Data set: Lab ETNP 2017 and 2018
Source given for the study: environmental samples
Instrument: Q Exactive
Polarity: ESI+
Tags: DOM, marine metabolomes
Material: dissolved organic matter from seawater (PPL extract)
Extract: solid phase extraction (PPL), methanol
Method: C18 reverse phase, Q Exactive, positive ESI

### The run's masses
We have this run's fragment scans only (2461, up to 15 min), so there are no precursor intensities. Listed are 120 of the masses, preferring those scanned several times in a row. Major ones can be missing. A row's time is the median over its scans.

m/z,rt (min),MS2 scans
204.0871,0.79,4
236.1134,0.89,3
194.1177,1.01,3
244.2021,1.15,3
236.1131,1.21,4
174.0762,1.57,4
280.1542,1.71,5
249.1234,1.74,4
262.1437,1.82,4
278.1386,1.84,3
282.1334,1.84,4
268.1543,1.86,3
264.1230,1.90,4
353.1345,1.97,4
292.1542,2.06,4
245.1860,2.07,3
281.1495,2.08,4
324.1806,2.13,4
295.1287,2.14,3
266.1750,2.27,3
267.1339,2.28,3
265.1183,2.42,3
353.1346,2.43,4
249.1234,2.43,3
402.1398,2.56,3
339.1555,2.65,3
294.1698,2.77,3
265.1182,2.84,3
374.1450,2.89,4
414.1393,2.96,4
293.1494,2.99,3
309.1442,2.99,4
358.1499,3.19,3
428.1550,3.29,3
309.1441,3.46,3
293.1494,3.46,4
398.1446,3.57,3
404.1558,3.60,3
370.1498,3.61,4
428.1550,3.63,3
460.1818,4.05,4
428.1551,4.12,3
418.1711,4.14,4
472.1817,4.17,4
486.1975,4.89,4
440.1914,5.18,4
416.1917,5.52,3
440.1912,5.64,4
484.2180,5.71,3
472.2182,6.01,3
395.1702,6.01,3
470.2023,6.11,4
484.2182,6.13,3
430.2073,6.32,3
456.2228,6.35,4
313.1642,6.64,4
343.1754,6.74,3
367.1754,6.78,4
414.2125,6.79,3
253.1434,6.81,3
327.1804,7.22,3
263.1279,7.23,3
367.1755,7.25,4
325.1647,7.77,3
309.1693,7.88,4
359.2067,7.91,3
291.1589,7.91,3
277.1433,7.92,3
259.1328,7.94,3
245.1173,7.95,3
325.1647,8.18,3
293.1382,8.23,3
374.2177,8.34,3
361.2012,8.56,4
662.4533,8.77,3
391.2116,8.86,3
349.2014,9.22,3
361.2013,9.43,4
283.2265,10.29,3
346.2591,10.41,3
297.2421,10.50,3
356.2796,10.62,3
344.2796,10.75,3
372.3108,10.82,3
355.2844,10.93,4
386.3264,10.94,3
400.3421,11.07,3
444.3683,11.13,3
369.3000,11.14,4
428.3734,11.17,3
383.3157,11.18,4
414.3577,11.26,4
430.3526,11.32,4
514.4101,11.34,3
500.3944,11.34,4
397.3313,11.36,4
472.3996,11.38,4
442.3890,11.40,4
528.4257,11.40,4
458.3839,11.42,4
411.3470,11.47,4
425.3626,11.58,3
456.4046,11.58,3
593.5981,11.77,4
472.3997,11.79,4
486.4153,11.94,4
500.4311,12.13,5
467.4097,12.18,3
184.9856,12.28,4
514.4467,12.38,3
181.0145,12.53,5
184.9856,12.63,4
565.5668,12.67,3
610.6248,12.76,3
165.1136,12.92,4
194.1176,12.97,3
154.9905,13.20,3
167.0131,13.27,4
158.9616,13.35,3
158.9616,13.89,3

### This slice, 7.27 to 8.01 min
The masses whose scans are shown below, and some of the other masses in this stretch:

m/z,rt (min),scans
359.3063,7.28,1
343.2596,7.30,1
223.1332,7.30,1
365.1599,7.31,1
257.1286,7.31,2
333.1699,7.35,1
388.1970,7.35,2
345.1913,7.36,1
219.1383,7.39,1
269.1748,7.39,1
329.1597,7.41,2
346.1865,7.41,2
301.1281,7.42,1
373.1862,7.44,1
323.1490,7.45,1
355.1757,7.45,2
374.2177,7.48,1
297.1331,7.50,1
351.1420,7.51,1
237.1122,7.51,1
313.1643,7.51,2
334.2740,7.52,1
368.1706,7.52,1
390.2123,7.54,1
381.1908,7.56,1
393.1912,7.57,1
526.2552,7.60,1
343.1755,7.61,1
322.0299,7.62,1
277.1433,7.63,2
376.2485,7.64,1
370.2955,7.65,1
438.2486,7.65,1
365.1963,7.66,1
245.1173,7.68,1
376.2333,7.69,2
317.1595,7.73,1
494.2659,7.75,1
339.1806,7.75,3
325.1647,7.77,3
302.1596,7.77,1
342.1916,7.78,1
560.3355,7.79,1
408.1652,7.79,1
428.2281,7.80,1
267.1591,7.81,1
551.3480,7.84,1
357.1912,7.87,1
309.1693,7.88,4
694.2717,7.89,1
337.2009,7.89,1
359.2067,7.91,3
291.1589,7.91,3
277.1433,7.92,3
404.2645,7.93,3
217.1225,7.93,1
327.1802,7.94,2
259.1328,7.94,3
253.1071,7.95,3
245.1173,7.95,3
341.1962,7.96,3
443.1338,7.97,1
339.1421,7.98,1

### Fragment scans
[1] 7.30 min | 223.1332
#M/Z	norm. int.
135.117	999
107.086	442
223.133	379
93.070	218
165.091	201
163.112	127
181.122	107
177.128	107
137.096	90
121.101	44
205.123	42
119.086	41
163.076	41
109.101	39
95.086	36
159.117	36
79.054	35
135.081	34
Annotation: Likely formula C13H18O3 ([M+H]+, ion C13H19O3+). Confidence 0.81.
Fragment ions:
  223.133: C13H19O3+ (precursor)
  205.123: C13H17O2+
  181.122: C11H17O2+
  177.128: C12H17O+
  165.091: C10H13O2+
  163.112: C11H15O+
  163.076: C10H11O2+
  137.096: C9H13O+
  135.117: C10H15+
  121.101: C9H13+
  119.086: C9H11+
  107.086: C8H11+
  93.070: C7H9+

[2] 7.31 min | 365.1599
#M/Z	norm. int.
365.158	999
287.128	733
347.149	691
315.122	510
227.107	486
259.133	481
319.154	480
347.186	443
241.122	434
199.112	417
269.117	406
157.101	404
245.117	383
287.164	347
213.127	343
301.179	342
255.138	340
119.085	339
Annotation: Composition C19H25O7+; not identified further. Confidence 1.00.
Fragment ions:
  365.158: C19H25O7+ (precursor)
  347.149: C19H23O6+
  319.154: C18H23O5+
  315.122: C18H19O5+
  287.164: C18H23O3+
  287.128: C17H19O4+
  269.117: C17H17O3+
  259.133: C16H19O3+
  255.138: C17H19O2+
  245.117: C15H17O3+
  241.122: C16H17O2+
  227.107: C15H15O2+
  213.127: C15H17O+
  199.112: C14H15O+
  157.101: C12H13+
  119.085: C9H11+

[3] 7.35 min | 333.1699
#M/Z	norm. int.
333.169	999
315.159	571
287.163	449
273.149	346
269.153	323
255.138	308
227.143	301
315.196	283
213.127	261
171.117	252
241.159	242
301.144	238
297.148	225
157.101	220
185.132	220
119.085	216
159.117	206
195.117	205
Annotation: Composition C19H25O5+; not identified further. Confidence 1.00.
Fragment ions:
  333.169: C19H25O5+ (precursor)
  315.159: C19H23O4+
  301.144: C18H21O4+
  297.148: C19H21O3+
  287.163: C18H23O3+
  273.149: C17H21O3+
  269.153: C18H21O2+
  255.138: C17H19O2+
  241.159: C17H21O+
  227.143: C16H19O+
  213.127: C15H17O+
  195.117: C15H15+
  185.132: C14H17+
  171.117: C13H15+
  159.117: C12H15+
  157.101: C12H13+
  119.085: C9H11+

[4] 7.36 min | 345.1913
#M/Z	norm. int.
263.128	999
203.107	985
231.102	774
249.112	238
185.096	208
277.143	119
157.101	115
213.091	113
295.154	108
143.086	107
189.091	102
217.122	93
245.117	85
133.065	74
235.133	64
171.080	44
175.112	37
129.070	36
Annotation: Likely formula C17H28O7 ([M+H]+, ion C17H29O7+). Confidence 0.88.
Fragment ions:
  295.154: C16H23O5+
  277.143: C16H21O4+
  263.128: C15H19O4+
  249.112: C14H17O4+
  245.117: C15H17O3+
  235.133: C14H19O3+
  231.102: C14H15O3+
  217.122: C14H17O2+
  213.091: C14H13O2+
  189.091: C12H13O2+
  185.096: C13H13O+
  171.080: C12H11O+
  157.101: C12H13+
  143.086: C11H11+
  133.065: C9H9O+

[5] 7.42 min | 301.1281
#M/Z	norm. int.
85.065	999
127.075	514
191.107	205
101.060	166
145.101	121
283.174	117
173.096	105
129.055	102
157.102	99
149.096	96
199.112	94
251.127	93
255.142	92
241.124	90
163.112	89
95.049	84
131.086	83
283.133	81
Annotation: Best ion formula, uncertain: C14H21O7+. Confidence 0.79.
Fragment ions:
  191.107: C12H15O2+
  173.096: C12H13O+
  163.112: C11H15O+
  157.102: C12H13+
  149.096: C10H13O+
  145.101: C11H13+
  131.086: C10H11+
  129.055: C6H9O3+
  127.075: C7H11O2+
  101.060: C5H9O2+
  95.049: C6H7O+
  85.065: C5H9O+

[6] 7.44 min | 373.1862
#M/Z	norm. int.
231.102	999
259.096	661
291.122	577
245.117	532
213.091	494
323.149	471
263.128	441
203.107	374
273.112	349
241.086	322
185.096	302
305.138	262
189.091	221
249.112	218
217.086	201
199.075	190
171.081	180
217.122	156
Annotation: Likely formula C18H28O8 ([M+H]+, ion C18H29O8+). Confidence 0.75.
Fragment ions:
  323.149: C17H23O6+
  305.138: C17H21O5+
  291.122: C16H19O5+
  273.112: C16H17O4+
  263.128: C15H19O4+
  259.096: C15H15O4+
  245.117: C15H17O3+
  241.086: C15H13O3+
  203.107: C13H15O2+
  199.075: C13H11O2+
  189.091: C12H13O2+
  185.096: C13H13O+
  171.081: C12H11O+

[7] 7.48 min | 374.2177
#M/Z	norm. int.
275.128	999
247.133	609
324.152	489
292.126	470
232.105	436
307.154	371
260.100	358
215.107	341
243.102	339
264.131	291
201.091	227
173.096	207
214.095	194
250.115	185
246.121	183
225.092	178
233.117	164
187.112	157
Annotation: Likely formula C18H28O7 ([M+NH4]+, ion C18H32NO7+). Much of the strong signal is not assigned to this ion.

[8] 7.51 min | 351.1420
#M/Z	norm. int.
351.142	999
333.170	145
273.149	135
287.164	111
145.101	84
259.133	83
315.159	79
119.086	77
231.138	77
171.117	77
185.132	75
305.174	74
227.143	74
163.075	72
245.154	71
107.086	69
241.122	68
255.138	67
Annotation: Likely formula C16H24O7 ([M+Na]+, ion C16H24NaO7+). Another ion of the same compound would help confirm this. Confidence 0.93.
Fragment ions:
  351.142: C16H24NaO7+ (precursor)
  259.133: C16H19O3+
  231.138: C15H19O2+
  185.132: C14H17+
  171.117: C13H15+
  163.075: C10H11O2+
  145.101: C11H13+
  119.086: C9H11+
  107.086: C8H11+

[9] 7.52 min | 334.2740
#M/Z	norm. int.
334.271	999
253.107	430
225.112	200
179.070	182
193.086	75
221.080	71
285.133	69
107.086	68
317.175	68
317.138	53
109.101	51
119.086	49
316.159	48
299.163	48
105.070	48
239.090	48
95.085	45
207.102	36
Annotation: Fragments with one fitting formula: 119.086 C9H11+, 109.101 C8H13+, 107.086 C8H11+, 105.070 C8H9+, 95.085 C7H11+.

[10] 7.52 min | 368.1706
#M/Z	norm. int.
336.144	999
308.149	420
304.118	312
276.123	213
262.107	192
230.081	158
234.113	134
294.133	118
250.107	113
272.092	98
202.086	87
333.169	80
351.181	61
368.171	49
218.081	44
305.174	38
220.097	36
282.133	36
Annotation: Likely formula C18H25NO7 ([M+H]+, ion C18H26NO7+). Confidence 0.85.
Fragment ions:
  368.171: C18H26NO7+ (precursor)
  336.144: C17H22NO6+
  308.149: C16H22NO5+
  304.118: C16H18NO5+
  294.133: C15H20NO5+
  276.123: C15H18NO4+
  272.092: C15H14NO4+
  262.107: C14H16NO4+
  250.107: C13H16NO4+
  234.113: C13H16NO3+
  218.081: C12H12NO3+
  202.086: C12H12NO2+

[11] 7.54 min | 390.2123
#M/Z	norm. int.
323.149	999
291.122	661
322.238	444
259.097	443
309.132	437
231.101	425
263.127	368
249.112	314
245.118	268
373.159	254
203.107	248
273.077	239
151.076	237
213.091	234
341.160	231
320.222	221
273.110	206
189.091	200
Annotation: Likely formula C18H28O8 ([M+NH4]+, ion C18H32NO8+). Confidence 0.88.
Fragment ions:
  341.160: C17H25O7+
  323.149: C17H23O6+
  309.132: C16H21O6+
  291.122: C16H19O5+
  263.127: C15H19O4+
  259.097: C15H15O4+
  245.118: C15H17O3+
  213.091: C14H13O2+
  203.107: C13H15O2+
  189.091: C12H13O2+
  151.076: C9H11O2+

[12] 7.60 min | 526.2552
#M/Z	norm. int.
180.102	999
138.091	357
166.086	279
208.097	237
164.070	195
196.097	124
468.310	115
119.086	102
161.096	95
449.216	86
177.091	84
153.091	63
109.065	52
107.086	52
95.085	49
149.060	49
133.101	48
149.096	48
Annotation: Formula candidates: C28H36N3O7+ 0.33. Fragments with one fitting formula: 138.091 C8H12NO+, 119.086 C9H11+, 109.065 C7H9O+, 107.086 C8H11+.

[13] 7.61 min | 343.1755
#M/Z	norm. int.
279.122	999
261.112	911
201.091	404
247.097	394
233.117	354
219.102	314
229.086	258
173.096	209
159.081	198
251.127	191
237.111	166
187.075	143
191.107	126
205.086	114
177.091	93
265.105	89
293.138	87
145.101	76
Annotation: Likely formula C17H26O7 ([M+H]+, ion C17H27O7+). Confidence 0.87.
Fragment ions:
  293.138: C16H21O5+
  279.122: C15H19O5+
  261.112: C15H17O4+
  251.127: C14H19O4+
  247.097: C14H15O4+
  233.117: C14H17O3+
  229.086: C14H13O3+
  191.107: C12H15O2+
  187.075: C12H11O2+
  177.091: C11H13O2+
  173.096: C12H13O+
  159.081: C11H11O+
  145.101: C11H13+

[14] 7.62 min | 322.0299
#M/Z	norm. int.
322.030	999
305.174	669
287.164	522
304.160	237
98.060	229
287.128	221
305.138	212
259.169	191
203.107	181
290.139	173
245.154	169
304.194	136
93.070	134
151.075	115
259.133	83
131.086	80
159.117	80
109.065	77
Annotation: Fragments with one fitting formula: 109.065 C7H9O+, 98.060 C5H8NO+, 93.070 C7H9+.

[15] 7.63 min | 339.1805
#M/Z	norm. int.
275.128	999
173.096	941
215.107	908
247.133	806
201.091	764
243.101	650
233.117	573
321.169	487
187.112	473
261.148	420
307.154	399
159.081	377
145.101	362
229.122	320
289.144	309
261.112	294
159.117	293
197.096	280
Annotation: Likely formula C18H26O6 ([M+H]+, ion C18H27O6+). Confidence 0.87.
Fragment ions:
  321.169: C18H25O5+
  307.154: C17H23O5+
  289.144: C17H21O4+
  275.128: C16H19O4+
  261.148: C16H21O3+
  261.112: C15H17O4+
  247.133: C15H19O3+
  243.101: C15H15O3+
  233.117: C14H17O3+
  229.122: C15H17O2+
  187.112: C13H15O+
  173.096: C12H13O+
  159.117: C12H15+
  159.081: C11H11O+
  145.101: C11H13+

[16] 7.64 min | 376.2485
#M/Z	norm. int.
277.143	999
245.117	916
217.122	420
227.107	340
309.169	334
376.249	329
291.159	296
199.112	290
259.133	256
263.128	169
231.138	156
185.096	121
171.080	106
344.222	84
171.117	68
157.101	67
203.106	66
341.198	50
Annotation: Best ion formula, uncertain: C22H34NO4+. Another ion of the same compound would help confirm this. Confidence 0.54.
Fragment ions:
  376.249: C22H34NO4+ (precursor)
  344.222: C21H30NO3+
  291.159: C17H23O4+
  277.143: C16H21O4+
  263.128: C15H19O4+
  259.133: C16H19O3+
  245.117: C15H17O3+
  231.138: C15H19O2+
  217.122: C14H17O2+
  203.106: C13H15O2+
  199.112: C14H15O+
  185.096: C13H13O+
  171.117: C13H15+
  171.080: C12H11O+
  157.101: C12H13+

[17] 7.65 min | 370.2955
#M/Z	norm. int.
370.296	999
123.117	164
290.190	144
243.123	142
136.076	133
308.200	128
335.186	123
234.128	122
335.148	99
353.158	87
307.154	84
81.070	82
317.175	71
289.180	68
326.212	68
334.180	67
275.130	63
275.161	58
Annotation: Best ion formula, uncertain: C21H40NO4+.

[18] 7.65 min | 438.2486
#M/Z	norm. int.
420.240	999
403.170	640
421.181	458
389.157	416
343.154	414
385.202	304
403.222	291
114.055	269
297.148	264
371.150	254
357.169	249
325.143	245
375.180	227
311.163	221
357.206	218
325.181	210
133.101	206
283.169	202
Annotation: Fragments with one fitting formula: 133.101 C10H13+, 114.055 C5H8NO2+.

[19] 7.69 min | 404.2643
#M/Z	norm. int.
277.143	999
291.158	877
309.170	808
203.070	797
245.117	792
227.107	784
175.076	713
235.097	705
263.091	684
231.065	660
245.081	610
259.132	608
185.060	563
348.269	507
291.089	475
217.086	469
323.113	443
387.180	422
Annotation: Best ion formula, uncertain: C20H38NO7+. The call may need more than this one scan.

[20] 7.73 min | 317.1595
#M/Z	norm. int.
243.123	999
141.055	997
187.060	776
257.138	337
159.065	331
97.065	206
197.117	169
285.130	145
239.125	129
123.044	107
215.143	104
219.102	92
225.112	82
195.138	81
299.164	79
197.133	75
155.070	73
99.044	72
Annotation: Likely formula C15H24O7 ([M+H]+, ion C15H25O7+). Confidence 0.90.
Fragment ions:
  257.138: C13H21O5+
  243.123: C12H19O5+
  225.112: C12H17O4+
  219.102: C13H15O3+
  197.117: C11H17O3+
  195.138: C12H19O2+
  187.060: C8H11O5+
  159.065: C7H11O4+
  155.070: C8H11O3+
  141.055: C7H9O3+
  123.044: C7H7O2+
  99.044: C5H7O2+
  97.065: C6H9O+

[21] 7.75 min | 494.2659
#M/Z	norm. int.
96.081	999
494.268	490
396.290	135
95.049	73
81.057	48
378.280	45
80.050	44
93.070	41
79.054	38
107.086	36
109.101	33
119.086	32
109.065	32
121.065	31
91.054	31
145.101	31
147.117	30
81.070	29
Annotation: Formula candidates: C28H36N3O5+ 0.51. The first would be C28H35N3O5 as [M+H]+. Under C28H36N3O5+: assigned product ions: 378.280 C26H36NO+, 96.081 C6H10N+, 95.049 C6H7O+, 93.070 C7H9+, 80.050 C5H6N+.

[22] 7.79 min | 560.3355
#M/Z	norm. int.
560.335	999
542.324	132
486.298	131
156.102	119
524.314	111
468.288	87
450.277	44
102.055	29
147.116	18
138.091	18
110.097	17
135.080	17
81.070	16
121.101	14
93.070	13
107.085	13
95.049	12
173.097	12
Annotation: Formula candidates: C28H51NO8P+ 0.84. The first would be C28H50NO8P as [M+H]+. Under C28H51NO8P+: fragments: 542.324 C28H49NO7P+, 524.314 C28H47NO6P+, 486.298 C25H45NO6P+, 468.288 C25H43NO5P+, 450.277 C25H41NO4P+, 173.097 C12H13O+, 156.102 C8H14NO2+, 147.116 C11H15+, 138.091 C8H12NO+, 135.080 C9H11O+, 121.101 C9H13+, 110.097 C7H12N+, 107.085 C8H11+, 102.055 C4H8NO2+, 95.049 C6H7O+, 93.070 C7H9+, 81.070 C6H9+. Mass differences fit H2O to 542.324, 2 H2O to 524.314.

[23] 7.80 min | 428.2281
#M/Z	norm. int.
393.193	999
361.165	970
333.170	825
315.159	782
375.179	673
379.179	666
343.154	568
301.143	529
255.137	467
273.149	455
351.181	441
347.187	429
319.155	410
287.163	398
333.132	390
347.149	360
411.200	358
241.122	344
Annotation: Likely formula C21H30O8 ([M+NH4]+, ion C21H34NO8+). Confidence 0.95.
Fragment ions:
  411.200: C21H31O8+
  375.179: C21H27O6+
  361.165: C20H25O6+
  351.181: C19H27O6+
  347.149: C19H23O6+
  343.154: C20H23O5+
  333.170: C19H25O5+
  333.132: C18H21O6+
  319.155: C18H23O5+
  315.159: C19H23O4+
  301.143: C18H21O4+
  287.163: C18H23O3+

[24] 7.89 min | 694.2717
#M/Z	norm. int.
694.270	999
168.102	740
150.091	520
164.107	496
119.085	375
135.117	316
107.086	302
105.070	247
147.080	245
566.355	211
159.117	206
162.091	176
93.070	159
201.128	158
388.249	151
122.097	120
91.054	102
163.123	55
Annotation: Formula candidates: C33H44NO15+ 0.61; C37H41N3NaO9+ 0.17. Under C33H44NO15+: assigned ions: 388.249 C23H34NO4+, 201.128 C14H17O+, 168.102 C9H14NO2+, 164.107 C10H14NO+, 162.091 C10H12NO+, 159.117 C12H15+, 150.091 C9H12NO+, 147.080 C10H11O+, 135.117 C10H15+, 119.085 C9H11+, 107.086 C8H11+, 105.070 C8H9+, 93.070 C7H9+, 91.054 C7H7+.

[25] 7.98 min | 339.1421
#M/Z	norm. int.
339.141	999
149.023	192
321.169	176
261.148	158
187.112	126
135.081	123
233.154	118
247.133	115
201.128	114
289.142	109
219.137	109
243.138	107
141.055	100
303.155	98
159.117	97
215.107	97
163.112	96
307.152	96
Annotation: Probably not a sample metabolite as such: calcium adduct ion, CaC15H27N2O2S+. Confidence 0.55.

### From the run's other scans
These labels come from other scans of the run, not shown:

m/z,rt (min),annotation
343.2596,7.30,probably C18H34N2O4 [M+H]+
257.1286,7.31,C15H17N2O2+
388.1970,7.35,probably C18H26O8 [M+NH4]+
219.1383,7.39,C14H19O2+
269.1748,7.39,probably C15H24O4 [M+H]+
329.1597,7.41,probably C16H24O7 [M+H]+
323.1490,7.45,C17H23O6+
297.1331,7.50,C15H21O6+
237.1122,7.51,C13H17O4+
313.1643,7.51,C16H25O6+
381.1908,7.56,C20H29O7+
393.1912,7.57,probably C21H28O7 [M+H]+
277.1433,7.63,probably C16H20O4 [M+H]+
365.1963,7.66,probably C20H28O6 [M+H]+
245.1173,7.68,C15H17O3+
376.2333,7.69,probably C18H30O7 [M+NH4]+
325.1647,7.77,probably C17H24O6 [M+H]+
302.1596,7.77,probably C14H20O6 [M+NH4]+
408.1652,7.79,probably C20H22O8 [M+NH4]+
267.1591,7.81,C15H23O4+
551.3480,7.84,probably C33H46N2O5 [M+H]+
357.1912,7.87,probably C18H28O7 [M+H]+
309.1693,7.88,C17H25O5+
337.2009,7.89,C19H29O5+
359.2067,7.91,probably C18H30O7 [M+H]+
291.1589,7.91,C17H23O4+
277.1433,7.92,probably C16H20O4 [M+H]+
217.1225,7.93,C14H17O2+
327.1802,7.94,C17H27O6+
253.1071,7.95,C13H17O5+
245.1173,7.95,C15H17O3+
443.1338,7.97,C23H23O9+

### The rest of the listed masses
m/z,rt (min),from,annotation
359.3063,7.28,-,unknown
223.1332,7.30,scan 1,probably C13H18O3 [M+H]+
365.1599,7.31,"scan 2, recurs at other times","C19H25O7+ (perhaps background, or a peak's tail)"
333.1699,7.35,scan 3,C19H25O5+
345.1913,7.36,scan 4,probably C17H28O7 [M+H]+
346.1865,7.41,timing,probably [M+NH4]+ of the molecule that gives 329.1597 (C16H24O7)
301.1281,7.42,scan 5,tentatively C14H21O7+
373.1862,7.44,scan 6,probably C18H28O8 [M+H]+
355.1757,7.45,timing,probably [M+H-H2O]+ of the molecule that gives 373.1862 (C18H28O8)
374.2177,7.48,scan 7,probably C18H28O7 [M+NH4]+ (the spectrum may be mixed)
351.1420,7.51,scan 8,probably C16H24O7 [M+Na]+
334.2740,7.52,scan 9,unknown
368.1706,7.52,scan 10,probably C18H25NO7 [M+H]+
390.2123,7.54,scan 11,probably C18H28O8 [M+NH4]+
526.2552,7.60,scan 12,unknown
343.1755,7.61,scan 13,probably C17H26O7 [M+H]+
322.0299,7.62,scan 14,unknown
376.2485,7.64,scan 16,tentatively C22H34NO4+
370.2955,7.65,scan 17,tentatively C21H40NO4+
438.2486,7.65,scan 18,unknown
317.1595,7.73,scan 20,probably C15H24O7 [M+H]+
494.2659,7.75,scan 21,unknown
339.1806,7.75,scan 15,probably C18H26O6 [M+H]+
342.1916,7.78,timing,probably [M+NH4]+ of the molecule that gives 325.1647 (C17H24O6)
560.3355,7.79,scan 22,unknown
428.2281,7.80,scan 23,probably C21H30O8 [M+NH4]+
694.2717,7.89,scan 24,unknown
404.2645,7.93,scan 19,tentatively C20H38NO7+
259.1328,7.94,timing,probably [M+H-H2O]+ of the molecule that gives 277.1433 (C16H20O4)
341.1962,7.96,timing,probably [M+H-H2O]+ of the molecule that gives 359.2067 (C18H30O7)
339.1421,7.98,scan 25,probably a calcium adduct ion

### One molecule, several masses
- At 7.41 min, 2 masses probably come from one molecule, C16H24O7: 329.1597 [M+H]+ and 346.1865 [M+NH4]+.
- At 7.44 min, 2 masses probably come from one molecule, C18H28O8: 373.1862 [M+H]+ and 355.1757 [M+H-H2O]+.
- At 7.77 min, 2 masses probably come from one molecule, C17H24O6: 325.1647 [M+H]+ and 342.1916 [M+NH4]+.
- At 7.91 min, 2 masses probably come from one molecule, C18H30O7: 359.2067 [M+H]+ and 341.1962 [M+H-H2O]+.
- At 7.92 min, 2 masses probably come from one molecule, C16H20O4: 277.1433 [M+H]+ and 259.1328 [M+H-H2O]+.